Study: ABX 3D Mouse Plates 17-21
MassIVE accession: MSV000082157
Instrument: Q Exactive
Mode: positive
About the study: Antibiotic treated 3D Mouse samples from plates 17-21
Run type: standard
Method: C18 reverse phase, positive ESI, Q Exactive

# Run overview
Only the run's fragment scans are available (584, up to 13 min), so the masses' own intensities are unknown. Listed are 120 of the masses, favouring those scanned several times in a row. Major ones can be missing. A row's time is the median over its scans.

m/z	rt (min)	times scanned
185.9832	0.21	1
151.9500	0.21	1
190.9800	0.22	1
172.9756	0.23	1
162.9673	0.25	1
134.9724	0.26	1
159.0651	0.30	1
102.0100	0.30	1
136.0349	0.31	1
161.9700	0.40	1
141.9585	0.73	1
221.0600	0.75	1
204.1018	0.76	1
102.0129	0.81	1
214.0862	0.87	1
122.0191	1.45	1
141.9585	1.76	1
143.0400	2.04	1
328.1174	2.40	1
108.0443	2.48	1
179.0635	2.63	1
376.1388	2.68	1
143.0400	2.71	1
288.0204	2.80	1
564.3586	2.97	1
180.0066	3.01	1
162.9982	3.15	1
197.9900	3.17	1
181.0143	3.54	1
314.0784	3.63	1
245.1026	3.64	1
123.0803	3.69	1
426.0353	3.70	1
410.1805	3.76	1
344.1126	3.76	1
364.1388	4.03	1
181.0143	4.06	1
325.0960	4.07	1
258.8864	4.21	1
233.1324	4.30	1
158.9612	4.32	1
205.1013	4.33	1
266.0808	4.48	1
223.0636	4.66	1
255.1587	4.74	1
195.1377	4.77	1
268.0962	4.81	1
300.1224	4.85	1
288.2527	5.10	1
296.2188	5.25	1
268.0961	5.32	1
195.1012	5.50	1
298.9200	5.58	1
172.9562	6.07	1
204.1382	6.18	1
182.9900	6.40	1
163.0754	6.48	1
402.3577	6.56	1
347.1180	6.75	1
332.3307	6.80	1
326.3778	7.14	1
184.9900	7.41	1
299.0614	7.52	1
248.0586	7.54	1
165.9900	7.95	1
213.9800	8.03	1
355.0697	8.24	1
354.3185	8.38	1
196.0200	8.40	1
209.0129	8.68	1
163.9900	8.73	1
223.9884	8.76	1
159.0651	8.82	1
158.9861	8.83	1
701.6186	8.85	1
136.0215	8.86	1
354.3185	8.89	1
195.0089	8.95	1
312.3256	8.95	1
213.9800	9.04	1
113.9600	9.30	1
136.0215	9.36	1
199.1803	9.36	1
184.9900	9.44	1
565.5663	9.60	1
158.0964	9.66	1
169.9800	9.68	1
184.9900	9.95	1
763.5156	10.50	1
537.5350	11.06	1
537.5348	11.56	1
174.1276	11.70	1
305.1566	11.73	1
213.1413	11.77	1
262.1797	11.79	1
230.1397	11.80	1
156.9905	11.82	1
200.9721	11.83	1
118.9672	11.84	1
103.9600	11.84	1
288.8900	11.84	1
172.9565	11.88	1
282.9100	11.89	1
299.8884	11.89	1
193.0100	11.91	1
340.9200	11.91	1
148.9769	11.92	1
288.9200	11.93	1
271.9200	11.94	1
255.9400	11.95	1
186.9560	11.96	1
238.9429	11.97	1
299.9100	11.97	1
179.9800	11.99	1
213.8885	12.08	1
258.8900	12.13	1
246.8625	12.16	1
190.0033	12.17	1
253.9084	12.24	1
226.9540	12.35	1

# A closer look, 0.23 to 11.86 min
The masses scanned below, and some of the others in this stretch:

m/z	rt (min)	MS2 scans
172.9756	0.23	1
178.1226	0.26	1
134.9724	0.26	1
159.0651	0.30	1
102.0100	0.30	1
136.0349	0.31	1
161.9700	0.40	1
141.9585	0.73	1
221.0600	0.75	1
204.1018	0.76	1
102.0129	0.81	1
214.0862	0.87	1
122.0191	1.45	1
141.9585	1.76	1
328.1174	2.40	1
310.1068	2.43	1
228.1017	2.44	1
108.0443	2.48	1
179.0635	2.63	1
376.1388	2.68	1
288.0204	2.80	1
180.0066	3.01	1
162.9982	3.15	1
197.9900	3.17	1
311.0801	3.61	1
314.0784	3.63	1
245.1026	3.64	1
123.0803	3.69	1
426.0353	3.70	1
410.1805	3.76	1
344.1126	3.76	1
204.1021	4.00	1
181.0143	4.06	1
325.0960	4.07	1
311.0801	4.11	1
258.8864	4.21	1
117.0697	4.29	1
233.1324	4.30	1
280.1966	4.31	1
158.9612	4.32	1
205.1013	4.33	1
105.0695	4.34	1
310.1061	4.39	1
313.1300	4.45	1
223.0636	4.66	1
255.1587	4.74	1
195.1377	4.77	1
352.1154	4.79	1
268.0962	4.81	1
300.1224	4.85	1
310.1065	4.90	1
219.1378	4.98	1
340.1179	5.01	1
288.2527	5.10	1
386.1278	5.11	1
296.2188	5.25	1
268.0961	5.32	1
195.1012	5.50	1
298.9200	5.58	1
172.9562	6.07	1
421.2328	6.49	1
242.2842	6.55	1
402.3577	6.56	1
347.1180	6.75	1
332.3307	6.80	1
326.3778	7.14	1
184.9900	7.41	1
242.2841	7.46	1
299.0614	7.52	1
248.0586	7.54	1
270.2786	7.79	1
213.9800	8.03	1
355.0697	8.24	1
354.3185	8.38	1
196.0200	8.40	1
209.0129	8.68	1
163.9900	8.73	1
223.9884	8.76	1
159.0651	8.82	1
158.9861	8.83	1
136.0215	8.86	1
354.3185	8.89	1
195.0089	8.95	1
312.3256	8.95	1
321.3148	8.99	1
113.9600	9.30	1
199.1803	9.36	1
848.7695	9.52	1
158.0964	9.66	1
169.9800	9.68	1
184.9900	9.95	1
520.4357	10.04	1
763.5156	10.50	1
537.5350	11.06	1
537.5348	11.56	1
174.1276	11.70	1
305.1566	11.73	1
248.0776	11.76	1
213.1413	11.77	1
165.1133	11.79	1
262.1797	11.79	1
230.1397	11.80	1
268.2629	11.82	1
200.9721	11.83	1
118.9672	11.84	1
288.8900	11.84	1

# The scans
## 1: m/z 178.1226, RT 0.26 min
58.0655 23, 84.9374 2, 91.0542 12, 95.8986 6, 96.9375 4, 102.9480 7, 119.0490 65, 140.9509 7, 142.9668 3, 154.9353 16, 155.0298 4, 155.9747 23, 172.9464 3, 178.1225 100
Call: Composition C11H16NO+; not identified further.
Peak formulas, by exact mass:
58.0655: C3H8N+
91.0542: C7H7+ loss of C4H9NO
119.0490: C8H7O+ loss of C3H9N
178.1225: C11H16NO+ (precursor)
Chance of each structure for C11H16NO [M]+:
(3-formylphenyl)methyl-trimethylazanium, C[N+](C)(C)Cc1cccc(C=O)c1, p=12%
(2-formylphenyl)methyl-trimethylazanium, C[N+](C)(C)Cc1ccccc1C=O, p=12%
trimethyl(phenacyl)azanium, C[N+](C)(C)CC(=O)c1ccccc1, p=3%
other, p=73%

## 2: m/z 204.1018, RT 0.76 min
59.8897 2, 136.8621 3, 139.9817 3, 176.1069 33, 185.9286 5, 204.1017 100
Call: Composition C12H14NO2+; not identified further.
Peak formulas, by exact mass:
176.1069: C11H14NO+ loss of CO
204.1017: C12H14NO2+ (precursor)

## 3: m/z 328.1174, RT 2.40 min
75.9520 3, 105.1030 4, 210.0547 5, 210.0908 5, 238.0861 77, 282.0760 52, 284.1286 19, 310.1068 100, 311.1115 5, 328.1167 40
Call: Ion C18H18NO5+, likely [M+H]+ of C18H17NO5; structure open.
Peak formulas, by exact mass:
210.0547: C13H8NO2+
210.0908: C14H12NO+
238.0861: C15H12NO2+ loss of C3H6O3
282.0760: C16H12NO4+ loss of C2H6O
284.1286: C17H18NO3+ loss of CO2
310.1068: C18H16NO4+ loss of H2O
328.1167: C18H18NO5+ (precursor)

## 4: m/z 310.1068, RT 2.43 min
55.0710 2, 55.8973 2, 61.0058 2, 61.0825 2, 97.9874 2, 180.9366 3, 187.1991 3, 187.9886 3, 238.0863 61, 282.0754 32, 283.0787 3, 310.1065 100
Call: Composition C18H16NO4+; not identified further.
Peak formulas, by exact mass:
238.0863: C15H12NO2+ loss of C3H4O2
282.0754: C16H12NO4+ loss of C2H4
310.1065: C18H16NO4+ (precursor)
Chance of each structure for C18H15NO4 [M+H]+:
ethyl 4-(1,3-dioxo-4H-isoquinolin-2-yl)benzoate, CCOC(=O)c1ccc(N2C(=O)Cc3ccccc3C2=O)cc1, p=4%
ethyl 2-(4-hydroxyphenyl)-4-oxoquinoline-1-carboxylate, CCOC(=O)n1c(-c2ccc(O)cc2)cc(=O)c2ccccc21, p=3%
ethyl N-(2-oxo-3-phenylchromen-7-yl)carbamate, CCOC(=O)Nc1ccc2cc(-c3ccccc3)c(=O)oc2c1, p=3%
other, p=90%

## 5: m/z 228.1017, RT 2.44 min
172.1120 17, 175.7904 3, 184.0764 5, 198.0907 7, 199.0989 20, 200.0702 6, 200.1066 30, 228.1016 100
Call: Ion C14H14NO2+, likely [M+H]+ of C14H13NO2; structure open.
Peak formulas, by exact mass:
172.1120: C12H14N+ loss of C2O2
184.0764: C12H10NO+ loss of C2H4O
198.0907: C13H12NO+ loss of CH2O
199.0989: C13H13NO+•
200.0702: C12H10NO2+ loss of C2H4
200.1066: C13H14NO+ loss of CO
228.1016: C14H14NO2+ (precursor)

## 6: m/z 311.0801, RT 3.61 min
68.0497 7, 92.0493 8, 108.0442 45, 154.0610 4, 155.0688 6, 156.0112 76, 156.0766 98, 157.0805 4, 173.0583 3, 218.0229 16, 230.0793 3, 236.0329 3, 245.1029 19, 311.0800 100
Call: Putatively Sulfadimethoxine (C12H14N4O4S, [M+H]+): COc1cc(NS(=O)(=O)c2ccc(N)cc2)nc(OC)n1 Could also be Sulfadoxine (COc1ncnc(NS(=O)(=O)c2ccc(N)cc2)c1OC). (Benzenoids / Benzene and substituted derivatives).
Peak formulas, by exact mass:
92.0493: C6H6N+
108.0442: C6H6NO+
154.0610: C6H8N3O2+
156.0112: C6H6NO2S+
156.0766: C6H10N3O2+
218.0229: C6H8N3O4S+ loss of C6H7N
245.1029: C12H13N4O2+ loss of H2O2S
311.0800: C12H15N4O4S+ (precursor)

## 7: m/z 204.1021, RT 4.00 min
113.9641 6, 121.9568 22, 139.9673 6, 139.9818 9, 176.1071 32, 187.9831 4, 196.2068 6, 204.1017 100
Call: Ion formula probably C12H14NO2+.

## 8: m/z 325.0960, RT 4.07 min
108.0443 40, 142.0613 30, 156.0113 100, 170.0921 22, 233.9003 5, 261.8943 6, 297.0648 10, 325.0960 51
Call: Ion C13H17N4O4S+, likely [M+H]+ of C13H16N4O4S; structure open. Class: Benzene and substituted derivatives.
Peak formulas, by exact mass:
108.0443: C6H6NO+
142.0613: C5H8N3O2+
156.0113: C6H6NO2S+
170.0921: C7H12N3O2+
297.0648: C11H13N4O4S+ loss of C2H4
325.0960: C13H17N4O4S+ (precursor)
Chance of each structure for C13H16N4O4S [M+H]+:
CCOc1nc(NS(=O)(=O)c2ccc(N)cc2)cc(OC)n1 (in silico), p=9%
CCOc1cc(NS(=O)(=O)c2ccc(N)cc2)nc(OC)n1 (in silico), p=5%
CCOc1cc(OC)nc(NS(=O)(=O)c2ccc(N)cc2)n1 (in silico), p=3%
other, p=83%

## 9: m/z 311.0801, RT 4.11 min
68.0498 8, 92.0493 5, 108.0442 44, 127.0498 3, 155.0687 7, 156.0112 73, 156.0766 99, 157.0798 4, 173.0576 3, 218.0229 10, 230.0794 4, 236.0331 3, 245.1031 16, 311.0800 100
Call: Putatively Sulfadimethoxine (C12H14N4O4S, [M+H]+): COc1cc(NS(=O)(=O)c2ccc(N)cc2)nc(OC)n1 Ambiguous: Sulfadoxine (COc1ncnc(NS(=O)(=O)c2ccc(N)cc2)c1OC) fits too. Compound class: Benzene and substituted derivatives.
Peak formulas, by exact mass:
92.0493: C6H6N+
108.0442: C6H6NO+
127.0498: C5H7N2O2+
156.0112: C6H6NO2S+
156.0766: C6H10N3O2+
218.0229: C6H8N3O4S+ loss of C6H7N
245.1031: C12H13N4O2+ loss of H2O2S
311.0800: C12H15N4O4S+ (precursor)

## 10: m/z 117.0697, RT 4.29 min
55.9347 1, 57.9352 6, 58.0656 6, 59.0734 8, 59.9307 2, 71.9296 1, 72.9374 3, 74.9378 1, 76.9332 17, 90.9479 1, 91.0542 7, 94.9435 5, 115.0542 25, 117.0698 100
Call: Composition C9H9+; not identified further. This ion alone may not settle the call.

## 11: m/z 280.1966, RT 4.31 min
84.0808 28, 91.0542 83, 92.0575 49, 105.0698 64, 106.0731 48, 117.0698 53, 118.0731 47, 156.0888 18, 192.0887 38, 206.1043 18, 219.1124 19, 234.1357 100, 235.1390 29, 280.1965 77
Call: Ion formula probably C20H24N+. What was isolated is the M+2 isotope of that ion.

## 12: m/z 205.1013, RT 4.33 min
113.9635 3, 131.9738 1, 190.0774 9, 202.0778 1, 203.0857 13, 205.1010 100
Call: Composition C16H13+; not identified further.

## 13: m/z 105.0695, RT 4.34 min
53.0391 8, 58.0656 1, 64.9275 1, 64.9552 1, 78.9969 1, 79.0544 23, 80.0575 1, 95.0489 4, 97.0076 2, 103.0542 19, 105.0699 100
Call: Composition C8H9+; not identified further.
Peak formulas, by exact mass:
53.0391: C4H5+ loss of C4H4
79.0544: C6H7+ loss of C2H2
105.0699: C8H9+ (precursor)

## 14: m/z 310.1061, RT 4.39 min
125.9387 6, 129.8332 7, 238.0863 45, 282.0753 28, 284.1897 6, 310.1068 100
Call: Ion C18H16NO4+, likely [M+H]+ of C18H15NO4; structure open.
Peak formulas, by exact mass:
238.0863: C15H12NO2+ loss of C3H4O2
282.0753: C16H12NO4+ loss of C2H4
310.1068: C18H16NO4+ (precursor)
Chance of each structure for C18H15NO4 [M+H]+:
ethyl 4-(1,3-dioxo-4H-isoquinolin-2-yl)benzoate, CCOC(=O)c1ccc(N2C(=O)Cc3ccccc3C2=O)cc1, p=35%
ethyl 2-(4-hydroxyphenyl)-4-oxoquinoline-1-carboxylate, CCOC(=O)n1c(-c2ccc(O)cc2)cc(=O)c2ccccc21, p=8%
other, p=57%

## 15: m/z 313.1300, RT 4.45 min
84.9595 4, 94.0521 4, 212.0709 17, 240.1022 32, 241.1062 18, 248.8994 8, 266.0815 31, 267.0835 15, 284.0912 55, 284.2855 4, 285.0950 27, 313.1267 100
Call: Tentative formulas, best first: C16H17N4O3+ 0.10. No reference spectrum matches.

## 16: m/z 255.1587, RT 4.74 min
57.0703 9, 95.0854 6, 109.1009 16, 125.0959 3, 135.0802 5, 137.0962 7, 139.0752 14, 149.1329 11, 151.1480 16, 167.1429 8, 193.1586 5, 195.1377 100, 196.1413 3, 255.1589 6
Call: Composition C14H23O4+; not identified further.
Peak formulas, by exact mass:
57.0703: C4H9+
95.0854: C7H11+
109.1009: C8H13+
135.0802: C9H11O+
137.0962: C9H13O+
139.0752: C8H11O2+
149.1329: C11H17+
151.1480: C11H19+
167.1429: C11H19O+ loss of C3H4O3
193.1586: C13H21O+ loss of CH2O3
195.1377: C12H19O2+ loss of C2H4O2
255.1589: C14H23O4+ (precursor)

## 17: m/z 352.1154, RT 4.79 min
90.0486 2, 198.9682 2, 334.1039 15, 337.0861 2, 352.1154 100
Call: Ion C18H19NNaO5+, likely [M+Na]+ of C18H19NO5; structure open. This ion alone may not settle the call.
Peak formulas, by exact mass:
334.1039: C18H17NNaO4+ loss of H2O
352.1154: C18H19NNaO5+ (precursor)

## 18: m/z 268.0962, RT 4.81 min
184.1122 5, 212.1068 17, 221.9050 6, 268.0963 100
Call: Ion formula probably C16H14NO3+.
Peak formulas, by exact mass:
184.1122: C13H14N+ loss of C3O3
212.1068: C14H14NO+ loss of C2O2
268.0963: C16H14NO3+ (precursor)

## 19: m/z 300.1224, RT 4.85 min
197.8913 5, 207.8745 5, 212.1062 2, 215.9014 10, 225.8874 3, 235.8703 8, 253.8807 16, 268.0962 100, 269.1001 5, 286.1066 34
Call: Precursor loses CH4O to 268.0962. Tentative formulas, best first: C17H18NO4+ 0.81. The first would be C17H17NO4 as [M+H]+. Assuming C17H18NO4+: assigned product ions: 286.1066 C16H16NO4+, 268.0962 C16H14NO3+. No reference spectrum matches.

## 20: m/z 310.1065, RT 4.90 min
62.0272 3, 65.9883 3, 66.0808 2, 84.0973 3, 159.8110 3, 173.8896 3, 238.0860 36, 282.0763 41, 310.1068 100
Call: Ion C18H16NO4+, likely [M+H]+ of C18H15NO4; structure open.
Peak formulas, by exact mass:
238.0860: C15H12NO2+ loss of C3H4O2
282.0763: C16H12NO4+ loss of C2H4
310.1068: C18H16NO4+ (precursor)
Chance of each structure for C18H15NO4 [M+H]+:
ethyl 4-(1,3-dioxo-4H-isoquinolin-2-yl)benzoate, CCOC(=O)c1ccc(N2C(=O)Cc3ccccc3C2=O)cc1, p=43%
ethyl 2-(4-hydroxyphenyl)-4-oxoquinoline-1-carboxylate, CCOC(=O)n1c(-c2ccc(O)cc2)cc(=O)c2ccccc21, p=13%
other, p=44%

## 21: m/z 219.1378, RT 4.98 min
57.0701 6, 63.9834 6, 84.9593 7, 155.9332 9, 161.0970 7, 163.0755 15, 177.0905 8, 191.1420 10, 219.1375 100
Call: Composition C14H19O2+; not identified further.
Peak formulas, by exact mass:
57.0701: C4H9+
163.0755: C10H11O2+ loss of C4H8
177.0905: C11H13O2+ loss of C3H6
191.1420: C13H19O+ loss of CO
219.1375: C14H19O2+ (precursor)
Chance of each structure for C14H18O2 [M+H]+:
6-tert-butyl-7-hydroxy-2,3-dihydro-1H-indene-4-carbaldehyde, CC(C)(C)c1cc(C=O)c2c(c1O)CCC2, p=10%
other, p=90%

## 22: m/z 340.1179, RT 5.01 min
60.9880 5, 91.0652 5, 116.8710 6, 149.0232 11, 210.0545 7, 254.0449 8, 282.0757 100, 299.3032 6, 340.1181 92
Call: Ion formula probably C19H18NO5+.
Peak formulas, by exact mass:
149.0232: C8H5O3+
210.0545: C13H8NO2+
254.0449: C14H8NO4+ loss of C5H10O
282.0757: C16H12NO4+ loss of C3H6O
340.1181: C19H18NO5+ (precursor)

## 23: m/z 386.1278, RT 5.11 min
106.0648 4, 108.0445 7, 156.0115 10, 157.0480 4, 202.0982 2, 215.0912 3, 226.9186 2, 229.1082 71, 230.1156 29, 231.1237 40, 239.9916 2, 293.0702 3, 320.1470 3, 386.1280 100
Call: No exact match. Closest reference: Sulfapyrazole, Cc1cc(NS(=O)(=O)c2ccc(N)cc2)n(-c2ccccc2)n1 ([M+H]+ 329.1067), shifted by +57.0215 (+C2H3NO). Likely C18H19N5O3S, observed as [M+H]+. Treat the relationship as a lead only.
Peak formulas, by exact mass:
106.0648: C7H8N+
108.0445: C6H6NO+
156.0115: C6H6NO2S+
202.0982: C11H12N3O+
229.1082: C12H13N4O+
230.1156: C12H14N4O+•
231.1237: C12H15N4O+
293.0702: C12H13N4O3S+ loss of C6H7N
386.1280: C18H20N5O3S+ (precursor)

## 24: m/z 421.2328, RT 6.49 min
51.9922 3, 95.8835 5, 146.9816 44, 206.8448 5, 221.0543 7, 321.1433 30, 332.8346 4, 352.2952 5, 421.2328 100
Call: Ion C18H39NaO7P+, likely [M+Na]+ of C18H39O7P; structure open. Class: Organic phosphoric acids and derivatives.
Peak formulas, by exact mass:
146.9816: C2H5NaO4P+
221.0543: C6H15NaO5P+
321.1433: C12H27NaO6P+
421.2328: C18H39NaO7P+ (precursor)
Chance of each structure for C18H39O7P [M+Na]+:
Tri(butoxyethyl)phosphate, CCCCOCCOP(=O)(OCCOCCCC)OCCOCCCC, p=17%
other, p=83%

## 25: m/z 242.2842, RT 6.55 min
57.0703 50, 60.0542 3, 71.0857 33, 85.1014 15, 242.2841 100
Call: Composition C16H36N+; not identified further. Class: Organonitrogen compounds.
Peak formulas, by exact mass:
57.0703: C4H9+
71.0857: C5H11+
85.1014: C6H13+
242.2841: C16H36N+ (precursor)

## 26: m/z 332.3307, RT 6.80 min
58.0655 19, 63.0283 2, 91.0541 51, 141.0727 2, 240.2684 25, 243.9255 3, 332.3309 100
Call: Benzyl-dimethyl-tetradecylammonium, CCCCCCCCCCCCCC[N+](C)(C)Cc1ccccc1 or a close isomer (C23H42N, [M]+). Class: Benzene and substituted derivatives.
Peak formulas, by exact mass:
58.0655: C3H8N+
91.0541: C7H7+
240.2684: C16H34N+ loss of C7H8
332.3309: C23H42N+ (precursor)

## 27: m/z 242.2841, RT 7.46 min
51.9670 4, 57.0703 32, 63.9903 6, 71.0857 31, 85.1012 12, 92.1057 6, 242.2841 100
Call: Composition C16H36N+; not identified further. Class: Organonitrogen compounds.
Peak formulas, by exact mass:
57.0703: C4H9+
71.0857: C5H11+
85.1012: C6H13+
242.2841: C16H36N+ (precursor)

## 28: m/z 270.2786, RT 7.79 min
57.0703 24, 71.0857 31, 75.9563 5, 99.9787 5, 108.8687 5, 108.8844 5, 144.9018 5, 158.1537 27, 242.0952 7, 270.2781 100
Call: Ion C17H36NO+, likely [M+H]+ of C17H35NO; structure open.
Peak formulas, by exact mass:
57.0703: C4H9+
71.0857: C5H11+
158.1537: C9H20NO+
270.2781: C17H36NO+ (precursor)
Chance of each structure for C17H35NO [M+H]+:
N,N-bis(2-ethylhexyl)formamide, CCCCC(CC)CN(C=O)CC(CC)CCCC, p=28%
N,N-dioctylformamide, CCCCCCCCN(C=O)CCCCCCCC, p=6%
N-octylnonanamide, CCCCCCCCNC(=O)CCCCCCCC, p=4%
other, p=62%

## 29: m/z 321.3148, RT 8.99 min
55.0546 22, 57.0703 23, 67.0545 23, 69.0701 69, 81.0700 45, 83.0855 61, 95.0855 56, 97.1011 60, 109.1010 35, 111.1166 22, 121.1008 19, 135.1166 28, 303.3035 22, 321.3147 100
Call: Composition C22H41O+; not identified further. Class: Fatty Acyls.
Peak formulas, by exact mass:
55.0546: C4H7+
57.0703: C4H9+
67.0545: C5H7+
69.0701: C5H9+
81.0700: C6H9+
83.0855: C6H11+
95.0855: C7H11+
97.1011: C7H13+
109.1010: C8H13+
111.1166: C8H15+
121.1008: C9H13+
135.1166: C10H15+
303.3035: C22H39+ loss of H2O
321.3147: C22H41O+ (precursor)

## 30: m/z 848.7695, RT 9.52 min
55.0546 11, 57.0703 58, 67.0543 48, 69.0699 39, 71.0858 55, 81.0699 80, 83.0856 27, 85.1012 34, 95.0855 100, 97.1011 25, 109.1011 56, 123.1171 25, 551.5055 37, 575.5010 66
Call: Lipid: TG 50:2 (C53H98O6, [M+NH4]+).
Peak formulas, by exact mass:
55.0546: C4H7+
57.0703: C4H9+
67.0543: C5H7+
69.0699: C5H9+
71.0858: C5H11+
81.0699: C6H9+
83.0856: C6H11+
85.1012: C6H13+
95.0855: C7H11+
97.1011: C7H13+
109.1011: C8H13+
123.1171: C9H15+
551.5055: C35H67O4+
575.5010: C37H67O4+

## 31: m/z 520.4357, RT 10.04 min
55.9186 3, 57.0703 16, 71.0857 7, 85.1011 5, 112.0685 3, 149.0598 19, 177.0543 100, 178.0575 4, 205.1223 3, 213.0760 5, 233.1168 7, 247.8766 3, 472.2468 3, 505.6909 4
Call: Ion C32H58NO4+, likely [M+NH4]+ of C32H54O4; structure open.
Peak formulas, by exact mass:
57.0703: C4H9+
71.0857: C5H11+
85.1011: C6H13+
149.0598: C9H9O2+
177.0543: C10H9O3+
233.1168: C14H17O3+

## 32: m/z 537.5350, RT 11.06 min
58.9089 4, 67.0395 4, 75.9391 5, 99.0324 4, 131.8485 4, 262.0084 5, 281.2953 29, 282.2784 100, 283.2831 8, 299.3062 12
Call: Ion C34H69N2O2+, likely [M+H]+ of C34H68N2O2; structure open. Class: Fatty Acyls.
Peak formulas, by exact mass:
281.2953: C18H37N2+
282.2784: C18H36NO+
299.3062: C18H39N2O+
Chance of each structure for C34H68N2O2 [M+H]+:
N-[2-(hexadecanoylamino)ethyl]hexadecanamide, CCCCCCCCCCCCCCCC(=O)NCCNC(=O)CCCCCCCCCCCCCCC, p=57%
other, p=43%

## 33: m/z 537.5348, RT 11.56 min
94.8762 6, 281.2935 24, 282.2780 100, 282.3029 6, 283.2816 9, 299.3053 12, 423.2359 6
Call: Ion C34H69N2O2+, likely [M+H]+ of C34H68N2O2; structure open. Class: Fatty Acyls.
Peak formulas, by exact mass:
281.2935: C18H37N2+
282.2780: C18H36NO+
299.3053: C18H39N2O+
Chance of each structure for C34H68N2O2 [M+H]+:
N-[2-(hexadecanoylamino)ethyl]hexadecanamide, CCCCCCCCCCCCCCCC(=O)NCCNC(=O)CCCCCCCCCCCCCCC, p=57%
other, p=43%

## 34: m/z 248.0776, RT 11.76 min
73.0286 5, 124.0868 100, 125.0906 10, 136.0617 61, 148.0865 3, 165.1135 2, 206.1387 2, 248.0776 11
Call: Formula only (level 4): C10H9N5O3, [M+H]+.
Peak formulas, by exact mass:
73.0286: C3H5O2+
136.0617: C5H6N5+
248.0776: C10H10N5O3+ (precursor)

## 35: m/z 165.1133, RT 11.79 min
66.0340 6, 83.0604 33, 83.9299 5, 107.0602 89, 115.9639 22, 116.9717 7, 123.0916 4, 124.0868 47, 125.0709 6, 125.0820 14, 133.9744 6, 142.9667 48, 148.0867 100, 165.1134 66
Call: Composition C8H13N4+; not identified further.
Peak formulas, by exact mass:
66.0340: C4H4N+ loss of C4H9N3
83.0604: C4H7N2+ loss of C4H6N2
107.0602: C6H7N2+ loss of C2H6N2
124.0868: C6H10N3+ loss of C2H3N
125.0820: C5H9N4+ loss of C3H4
148.0867: C8H10N3+ loss of NH3
165.1134: C8H13N4+ (precursor)

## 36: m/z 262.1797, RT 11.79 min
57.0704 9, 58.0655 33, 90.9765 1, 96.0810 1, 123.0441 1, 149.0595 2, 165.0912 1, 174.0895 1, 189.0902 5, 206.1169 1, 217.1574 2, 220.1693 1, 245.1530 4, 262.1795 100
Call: Composition C16H24NO2+; not identified further.
Peak formulas, by exact mass:
57.0704: C4H9+
58.0655: C3H8N+
149.0595: C9H9O2+
189.0902: C12H13O2+ loss of C4H11N
217.1574: C15H21O+ loss of CH3NO
245.1530: C16H21O2+ loss of NH3
262.1795: C16H24NO2+ (precursor)

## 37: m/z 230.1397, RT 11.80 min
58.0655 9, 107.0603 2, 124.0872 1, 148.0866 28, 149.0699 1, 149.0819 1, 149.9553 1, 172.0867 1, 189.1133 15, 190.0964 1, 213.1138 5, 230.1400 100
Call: Composition C12H16N5+; not identified further.
Peak formulas, by exact mass:
58.0655: C3H8N+
107.0603: C6H7N2+
124.0872: C6H10N3+
148.0866: C8H10N3+ loss of C4H6N2
149.0819: C7H9N4+ loss of C5H7N
172.0867: C10H10N3+ loss of C2H6N2
189.1133: C10H13N4+ loss of C2H3N
213.1138: C12H13N4+ loss of NH3
230.1400: C12H16N5+ (precursor)

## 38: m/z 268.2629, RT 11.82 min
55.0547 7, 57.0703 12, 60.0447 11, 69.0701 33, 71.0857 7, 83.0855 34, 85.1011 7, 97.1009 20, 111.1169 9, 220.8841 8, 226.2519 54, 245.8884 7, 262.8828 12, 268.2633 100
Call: Composition C17H34NO+; not identified further.
Peak formulas, by exact mass:
55.0547: C4H7+
57.0703: C4H9+
60.0447: C2H6NO+
69.0701: C5H9+
71.0857: C5H11+
83.0855: C6H11+
85.1011: C6H13+
97.1009: C7H13+
111.1169: C8H15+
226.2519: C15H32N+ loss of C2H2O
268.2633: C17H34NO+ (precursor)

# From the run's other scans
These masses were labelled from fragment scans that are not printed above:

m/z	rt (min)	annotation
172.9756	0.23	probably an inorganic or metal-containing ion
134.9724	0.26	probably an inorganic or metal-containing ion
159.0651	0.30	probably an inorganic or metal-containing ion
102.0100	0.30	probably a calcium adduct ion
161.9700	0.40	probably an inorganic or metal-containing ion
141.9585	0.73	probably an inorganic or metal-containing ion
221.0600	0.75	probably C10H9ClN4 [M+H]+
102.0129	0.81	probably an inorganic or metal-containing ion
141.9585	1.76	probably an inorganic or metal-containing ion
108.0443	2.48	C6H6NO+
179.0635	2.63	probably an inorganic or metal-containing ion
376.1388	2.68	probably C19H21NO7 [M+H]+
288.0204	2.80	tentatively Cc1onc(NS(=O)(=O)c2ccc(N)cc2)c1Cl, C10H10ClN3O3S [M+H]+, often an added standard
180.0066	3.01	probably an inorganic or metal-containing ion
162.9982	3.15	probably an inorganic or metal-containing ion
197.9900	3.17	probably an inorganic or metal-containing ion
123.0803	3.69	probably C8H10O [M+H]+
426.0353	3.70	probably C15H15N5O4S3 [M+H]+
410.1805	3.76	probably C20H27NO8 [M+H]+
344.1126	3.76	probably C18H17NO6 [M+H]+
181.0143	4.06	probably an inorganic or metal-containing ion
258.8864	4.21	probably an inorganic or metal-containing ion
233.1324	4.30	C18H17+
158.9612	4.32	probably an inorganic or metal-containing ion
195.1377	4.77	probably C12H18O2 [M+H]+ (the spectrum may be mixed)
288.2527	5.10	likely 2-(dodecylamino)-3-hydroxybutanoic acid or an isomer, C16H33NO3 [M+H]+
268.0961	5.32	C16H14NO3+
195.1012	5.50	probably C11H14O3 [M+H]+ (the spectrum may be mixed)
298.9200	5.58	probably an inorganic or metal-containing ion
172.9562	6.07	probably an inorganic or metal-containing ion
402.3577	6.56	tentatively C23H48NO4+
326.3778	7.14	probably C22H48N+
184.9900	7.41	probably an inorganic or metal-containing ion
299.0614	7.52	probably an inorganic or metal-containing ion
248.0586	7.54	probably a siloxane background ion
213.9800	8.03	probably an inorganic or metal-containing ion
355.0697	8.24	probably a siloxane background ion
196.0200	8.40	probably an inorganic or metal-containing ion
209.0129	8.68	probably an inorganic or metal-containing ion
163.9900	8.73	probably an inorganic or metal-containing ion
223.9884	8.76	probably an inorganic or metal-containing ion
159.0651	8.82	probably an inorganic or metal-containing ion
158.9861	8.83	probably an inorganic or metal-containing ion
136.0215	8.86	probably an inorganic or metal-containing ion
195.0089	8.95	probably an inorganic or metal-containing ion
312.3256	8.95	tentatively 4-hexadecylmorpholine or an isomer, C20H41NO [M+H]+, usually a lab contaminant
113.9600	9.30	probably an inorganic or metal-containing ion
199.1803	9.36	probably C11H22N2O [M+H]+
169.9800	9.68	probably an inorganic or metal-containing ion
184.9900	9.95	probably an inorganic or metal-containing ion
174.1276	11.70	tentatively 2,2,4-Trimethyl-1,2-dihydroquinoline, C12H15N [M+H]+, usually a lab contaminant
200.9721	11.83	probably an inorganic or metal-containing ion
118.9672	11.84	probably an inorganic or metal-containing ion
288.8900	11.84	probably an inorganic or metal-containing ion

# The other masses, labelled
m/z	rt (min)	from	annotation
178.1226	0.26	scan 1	C11H16NO+
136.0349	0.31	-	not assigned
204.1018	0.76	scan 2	C12H14NO2+
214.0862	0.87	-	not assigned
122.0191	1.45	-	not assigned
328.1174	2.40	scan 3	probably C18H17NO5 [M+H]+
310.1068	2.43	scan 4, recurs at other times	C18H16NO4+ (perhaps background, or a peak's tail)
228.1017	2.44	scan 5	probably C14H13NO2 [M+H]+
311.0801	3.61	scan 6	putatively Sulfadimethoxine or an isomer, C12H14N4O4S [M+H]+, often an added standard
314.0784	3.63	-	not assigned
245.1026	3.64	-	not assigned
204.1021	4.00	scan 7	tentatively C12H14NO2+
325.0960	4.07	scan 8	probably C13H16N4O4S [M+H]+
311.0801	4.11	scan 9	putatively Sulfadimethoxine or an isomer, C12H14N4O4S [M+H]+, often an added standard
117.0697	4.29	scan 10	probably C9H9+
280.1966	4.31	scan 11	perhaps an isotope peak of C20H24N+
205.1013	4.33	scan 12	probably C16H13+
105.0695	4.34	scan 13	C8H9+
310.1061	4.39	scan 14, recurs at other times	probably C18H15NO4 [M+H]+ (perhaps background, or a peak's tail)
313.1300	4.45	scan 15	not assigned
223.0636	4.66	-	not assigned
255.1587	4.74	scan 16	C14H23O4+
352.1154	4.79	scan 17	probably C18H19NO5 [M+Na]+
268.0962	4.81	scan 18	tentatively C16H14NO3+
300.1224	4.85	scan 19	not assigned
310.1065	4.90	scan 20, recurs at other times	probably C18H15NO4 [M+H]+ (perhaps background, or a peak's tail)
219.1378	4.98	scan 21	C14H19O2+
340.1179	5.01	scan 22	tentatively C19H18NO5+
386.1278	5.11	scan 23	probably C18H19N5O3S [M+H]+
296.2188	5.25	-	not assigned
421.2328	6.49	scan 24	probably C18H39O7P [M+Na]+
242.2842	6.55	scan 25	C16H36N+
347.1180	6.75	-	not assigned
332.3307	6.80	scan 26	Benzyl-dimethyl-tetradecylammonium or an isomer, C23H42N [M]+, usually a lab contaminant
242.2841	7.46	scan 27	C16H36N+
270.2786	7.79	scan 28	probably C17H35NO [M+H]+
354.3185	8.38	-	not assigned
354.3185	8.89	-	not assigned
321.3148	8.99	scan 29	C22H41O+
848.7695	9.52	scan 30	TG 50:2, C53H98O6 [M+NH4]+
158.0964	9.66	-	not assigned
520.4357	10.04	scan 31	probably C32H54O4 [M+NH4]+
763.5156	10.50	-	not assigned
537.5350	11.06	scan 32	probably C34H68N2O2 [M+H]+
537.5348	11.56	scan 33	probably C34H68N2O2 [M+H]+
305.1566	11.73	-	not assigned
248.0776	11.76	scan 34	probably C10H9N5O3 [M+H]+
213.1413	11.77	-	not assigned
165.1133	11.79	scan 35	C8H13N4+
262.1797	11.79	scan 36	C16H24NO2+
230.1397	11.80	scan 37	C12H16N5+
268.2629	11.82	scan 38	C17H34NO+